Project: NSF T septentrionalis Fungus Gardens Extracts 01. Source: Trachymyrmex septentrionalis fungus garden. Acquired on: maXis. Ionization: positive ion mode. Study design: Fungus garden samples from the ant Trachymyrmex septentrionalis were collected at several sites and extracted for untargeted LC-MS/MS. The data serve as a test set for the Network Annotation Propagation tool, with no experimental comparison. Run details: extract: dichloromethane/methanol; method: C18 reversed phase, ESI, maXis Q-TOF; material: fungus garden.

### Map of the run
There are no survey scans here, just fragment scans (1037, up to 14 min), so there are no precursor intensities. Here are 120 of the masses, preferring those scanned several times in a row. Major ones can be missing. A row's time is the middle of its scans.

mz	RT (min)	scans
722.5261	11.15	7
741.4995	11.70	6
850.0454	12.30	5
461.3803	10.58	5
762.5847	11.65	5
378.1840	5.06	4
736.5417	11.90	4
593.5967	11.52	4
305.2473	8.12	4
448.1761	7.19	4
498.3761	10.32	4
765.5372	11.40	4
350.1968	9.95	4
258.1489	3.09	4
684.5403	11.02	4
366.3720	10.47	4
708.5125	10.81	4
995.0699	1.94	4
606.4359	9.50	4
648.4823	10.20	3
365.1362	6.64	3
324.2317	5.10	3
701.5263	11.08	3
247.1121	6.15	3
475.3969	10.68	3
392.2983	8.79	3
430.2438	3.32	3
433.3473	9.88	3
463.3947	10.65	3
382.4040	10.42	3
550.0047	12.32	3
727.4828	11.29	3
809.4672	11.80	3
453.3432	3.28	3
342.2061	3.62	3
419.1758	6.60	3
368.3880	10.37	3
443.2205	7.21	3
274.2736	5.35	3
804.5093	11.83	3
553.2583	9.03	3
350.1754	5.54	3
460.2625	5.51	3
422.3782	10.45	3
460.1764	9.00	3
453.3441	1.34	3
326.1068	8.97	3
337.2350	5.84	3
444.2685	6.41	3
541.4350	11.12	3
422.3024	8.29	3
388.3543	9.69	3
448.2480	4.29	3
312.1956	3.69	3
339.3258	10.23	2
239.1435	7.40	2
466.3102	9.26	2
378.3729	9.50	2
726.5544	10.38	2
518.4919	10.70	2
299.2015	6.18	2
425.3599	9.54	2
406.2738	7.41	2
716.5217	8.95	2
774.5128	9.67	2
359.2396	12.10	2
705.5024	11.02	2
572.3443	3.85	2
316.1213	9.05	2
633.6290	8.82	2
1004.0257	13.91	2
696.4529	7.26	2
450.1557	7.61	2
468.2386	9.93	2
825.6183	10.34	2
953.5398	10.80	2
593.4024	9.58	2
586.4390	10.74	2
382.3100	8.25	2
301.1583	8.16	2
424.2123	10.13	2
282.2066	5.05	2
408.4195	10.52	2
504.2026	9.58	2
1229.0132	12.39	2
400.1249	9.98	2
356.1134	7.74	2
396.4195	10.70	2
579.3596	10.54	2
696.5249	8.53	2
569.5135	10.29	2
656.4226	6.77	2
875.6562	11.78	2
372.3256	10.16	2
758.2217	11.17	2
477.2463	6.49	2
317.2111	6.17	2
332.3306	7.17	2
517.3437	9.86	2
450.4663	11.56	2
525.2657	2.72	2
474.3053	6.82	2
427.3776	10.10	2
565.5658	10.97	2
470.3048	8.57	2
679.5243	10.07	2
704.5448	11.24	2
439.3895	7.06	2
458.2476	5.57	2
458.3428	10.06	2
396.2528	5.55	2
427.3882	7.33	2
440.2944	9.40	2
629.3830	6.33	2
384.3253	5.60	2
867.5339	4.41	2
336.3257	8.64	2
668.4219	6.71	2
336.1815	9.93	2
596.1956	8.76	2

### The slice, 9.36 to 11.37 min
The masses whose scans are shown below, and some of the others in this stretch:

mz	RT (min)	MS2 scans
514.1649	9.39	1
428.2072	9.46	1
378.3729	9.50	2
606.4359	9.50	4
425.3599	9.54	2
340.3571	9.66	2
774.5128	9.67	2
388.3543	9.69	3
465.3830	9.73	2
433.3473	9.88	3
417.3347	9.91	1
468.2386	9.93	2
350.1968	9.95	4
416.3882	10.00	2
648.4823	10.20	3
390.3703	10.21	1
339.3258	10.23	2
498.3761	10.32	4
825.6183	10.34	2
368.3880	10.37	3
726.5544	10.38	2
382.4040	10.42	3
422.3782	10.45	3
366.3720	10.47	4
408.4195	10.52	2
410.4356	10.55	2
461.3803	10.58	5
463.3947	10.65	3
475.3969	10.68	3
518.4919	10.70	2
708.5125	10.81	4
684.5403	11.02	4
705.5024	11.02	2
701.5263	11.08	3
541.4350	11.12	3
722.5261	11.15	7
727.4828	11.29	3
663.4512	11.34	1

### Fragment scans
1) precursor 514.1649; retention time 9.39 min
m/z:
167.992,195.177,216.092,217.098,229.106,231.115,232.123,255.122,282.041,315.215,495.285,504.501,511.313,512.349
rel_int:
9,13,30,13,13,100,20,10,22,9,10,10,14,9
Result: Formula candidates: C17H34NNaO13P+, score 0.11.

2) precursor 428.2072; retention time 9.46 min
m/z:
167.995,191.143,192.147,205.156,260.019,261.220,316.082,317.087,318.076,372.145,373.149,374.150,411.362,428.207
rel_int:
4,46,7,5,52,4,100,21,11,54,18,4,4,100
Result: C25H34NOS2+; most likely C25H33NOS2 as [M+H]+. No structure assigned. Estimated probability 0.96. Likely class: Benzothiazoles.
Peak formulas, by exact mass: 191.143 = C13H19O+; 260.019 = C13H10NOS2+; 261.220 = C18H29O+; 316.082 = C17H18NOS2+; 372.145 = C21H26NOS2+ (C4H8 lost); 428.207 = C25H34NOS2+ precursor

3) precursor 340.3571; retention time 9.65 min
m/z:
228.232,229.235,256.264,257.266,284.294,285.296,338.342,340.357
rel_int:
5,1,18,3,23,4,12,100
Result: C22H46NO+; most likely C22H45NO as [M+H]+. No structure assigned. Estimated probability 0.98.
Peak formulas, by exact mass: 228.232 = C14H30NO+; 256.264 = C16H34NO+ (C6H12 lost); 284.294 = C18H38NO+ (C4H8 lost); 340.357 = C22H46NO+ precursor

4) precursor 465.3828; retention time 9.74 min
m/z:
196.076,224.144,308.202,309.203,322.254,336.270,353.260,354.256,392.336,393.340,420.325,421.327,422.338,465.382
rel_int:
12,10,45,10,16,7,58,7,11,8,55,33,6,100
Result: Losses from the precursor: C2H7N to 420.325.

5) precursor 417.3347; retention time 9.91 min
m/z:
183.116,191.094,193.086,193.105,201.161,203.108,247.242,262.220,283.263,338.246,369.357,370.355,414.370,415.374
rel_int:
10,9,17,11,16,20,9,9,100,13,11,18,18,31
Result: Best ion formula, uncertain: C27H45O3+.

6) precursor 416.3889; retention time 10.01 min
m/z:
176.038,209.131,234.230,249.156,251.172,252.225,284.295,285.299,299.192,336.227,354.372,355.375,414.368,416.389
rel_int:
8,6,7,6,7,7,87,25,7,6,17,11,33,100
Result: The ion is C28H50NO+. Estimated probability 0.92.
Peak formulas, by exact mass: 284.295 = C18H38NO+; 416.389 = C28H50NO+ precursor

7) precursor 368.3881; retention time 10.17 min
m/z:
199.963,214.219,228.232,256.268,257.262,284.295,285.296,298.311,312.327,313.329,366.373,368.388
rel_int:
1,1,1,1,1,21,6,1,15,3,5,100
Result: C24H50NO+; most likely C24H49NO as [M+H]+. No structure assigned. Estimated probability 0.95.
Peak formulas, by exact mass: 228.232 = C14H30NO+; 284.295 = C18H38NO+ (C6H12 lost); 312.327 = C20H42NO+ (C4H8 lost); 368.388 = C24H50NO+ precursor
Possible structures for C24H49NO [M+H]+ (probability): N-hexyloctadecanamide, CCCCCCCCCCCCCCCCCC(=O)NCCCCCC (20%); none of these (80%)

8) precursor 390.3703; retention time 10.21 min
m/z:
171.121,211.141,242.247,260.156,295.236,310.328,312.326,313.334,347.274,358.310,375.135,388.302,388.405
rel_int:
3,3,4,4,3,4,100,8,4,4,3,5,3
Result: C24H49NNaO+; most likely C24H49NO as [M+Na]+. No structure assigned. Estimated probability 0.91. Likely class: Fatty Acyls. This ion alone may not settle the call.
Peak formulas, by exact mass: 242.247 = C15H32NO+; 312.326 = C20H42NO+ (C4H7Na lost)

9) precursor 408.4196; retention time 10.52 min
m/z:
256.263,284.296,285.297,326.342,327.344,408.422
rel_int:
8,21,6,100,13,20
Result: C27H54NO+; most likely C27H53NO as [M+H]+. No structure assigned. Estimated probability 0.96. Likely class: Fatty Acyls.
Peak formulas, by exact mass: 256.263 = C16H34NO+; 326.342 = C21H44NO+ (C6H10 lost); 408.422 = C27H54NO+ precursor

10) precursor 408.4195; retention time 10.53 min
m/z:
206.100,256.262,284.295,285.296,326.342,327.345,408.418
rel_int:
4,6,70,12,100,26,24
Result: C27H54NO+; most likely C27H53NO as [M+H]+. No structure assigned. Estimated probability 0.95. Likely class: Fatty Acyls.
Peak formulas, by exact mass: 284.295 = C18H38NO+; 326.342 = C21H44NO+ (C6H10 lost); 408.418 = C27H54NO+ precursor

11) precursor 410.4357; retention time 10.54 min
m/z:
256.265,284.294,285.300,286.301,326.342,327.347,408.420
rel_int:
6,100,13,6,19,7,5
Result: C27H56NO+; most likely C27H55NO as [M+H]+. No structure assigned. Estimated probability 0.97. Likely class: Fatty Acyls.
Peak formulas, by exact mass: 284.294 = C18H38NO+; 326.342 = C21H44NO+ (C6H12 lost)
Possible structures for C27H55NO [M+H]+ (probability): N-nonyloctadecanamide, CCCCCCCCCCCCCCCCCC(=O)NCCCCCCCCC (14%); N-(7-methyloctyl)octadecanamide, CCCCCCCCCCCCCCCCCC(=O)NCCCCCCC(C)C (4%); none of these (82%)

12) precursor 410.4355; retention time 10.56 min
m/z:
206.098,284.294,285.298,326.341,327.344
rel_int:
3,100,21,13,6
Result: C27H56NO+; most likely C27H55NO as [M+H]+. No structure assigned. Estimated probability 0.97. Likely class: Fatty Acyls.
Peak formulas, by exact mass: 284.294 = C18H38NO+; 326.341 = C21H44NO+ (C6H12 lost)
Possible structures for C27H55NO [M+H]+ (probability): N-nonyloctadecanamide, CCCCCCCCCCCCCCCCCC(=O)NCCCCCCCCC (14%); N-(7-methyloctyl)octadecanamide, CCCCCCCCCCCCCCCCCC(=O)NCCCCCCC(C)C (4%); none of these (82%)

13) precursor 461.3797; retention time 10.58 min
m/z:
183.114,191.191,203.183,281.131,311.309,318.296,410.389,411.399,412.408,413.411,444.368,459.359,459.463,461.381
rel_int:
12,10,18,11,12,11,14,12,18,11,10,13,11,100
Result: Formula candidates: C30H53OS+, score 0.09.

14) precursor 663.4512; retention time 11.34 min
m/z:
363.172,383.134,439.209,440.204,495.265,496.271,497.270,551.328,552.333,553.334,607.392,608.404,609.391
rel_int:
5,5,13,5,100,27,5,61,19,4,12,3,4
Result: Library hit: Tris(2,4-di-tert-butylphenyl)phosphate; C42H63O4P; [M+H]+; CC(C)(C)c1ccc(OP(=O)(Oc2ccc(C(C)(C)C)cc2C(C)(C)C)Oc2ccc(C(C)(C)C)cc2C(C)(C)C)c(C(C)(C)C)c1. Compound class: Organic acids and derivatives > Organic phosphoric acids and derivatives.
Peak formulas, by exact mass: 495.265 = C30H40O4P+; 551.328 = C34H48O4P+; 607.392 = C38H56O4P+ (C4H8 lost)

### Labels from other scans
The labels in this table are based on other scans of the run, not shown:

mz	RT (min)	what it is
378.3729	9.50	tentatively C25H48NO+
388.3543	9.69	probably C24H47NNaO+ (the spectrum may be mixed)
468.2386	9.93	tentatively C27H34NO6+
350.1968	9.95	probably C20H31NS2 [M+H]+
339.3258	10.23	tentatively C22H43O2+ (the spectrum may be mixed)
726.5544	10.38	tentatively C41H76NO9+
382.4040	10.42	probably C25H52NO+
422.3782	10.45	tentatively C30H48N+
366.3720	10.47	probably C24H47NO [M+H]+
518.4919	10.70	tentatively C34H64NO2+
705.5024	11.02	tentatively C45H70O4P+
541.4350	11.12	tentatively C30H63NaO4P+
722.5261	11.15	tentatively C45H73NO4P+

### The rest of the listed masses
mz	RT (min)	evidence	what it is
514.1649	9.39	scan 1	unassigned
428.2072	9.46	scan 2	probably C25H33NOS2 [M+H]+
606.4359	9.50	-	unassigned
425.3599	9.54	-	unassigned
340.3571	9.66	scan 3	probably C22H45NO [M+H]+
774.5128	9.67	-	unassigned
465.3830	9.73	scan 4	unassigned
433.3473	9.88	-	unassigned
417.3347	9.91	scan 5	tentatively C27H45O3+
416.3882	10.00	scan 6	C28H50NO+
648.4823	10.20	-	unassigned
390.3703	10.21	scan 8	probably C24H49NO [M+Na]+
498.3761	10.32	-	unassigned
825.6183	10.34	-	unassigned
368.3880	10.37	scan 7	probably C24H49NO [M+H]+
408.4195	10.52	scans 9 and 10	probably C27H53NO [M+H]+
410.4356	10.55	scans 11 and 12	probably C27H55NO [M+H]+
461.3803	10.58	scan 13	unassigned
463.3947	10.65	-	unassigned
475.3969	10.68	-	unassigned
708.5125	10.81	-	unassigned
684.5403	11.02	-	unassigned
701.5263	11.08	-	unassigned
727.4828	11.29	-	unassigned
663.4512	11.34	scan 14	putatively Tris(2,4-di-tert-butylphenyl)phosphate, C42H63O4P [M+H]+, usually a lab contaminant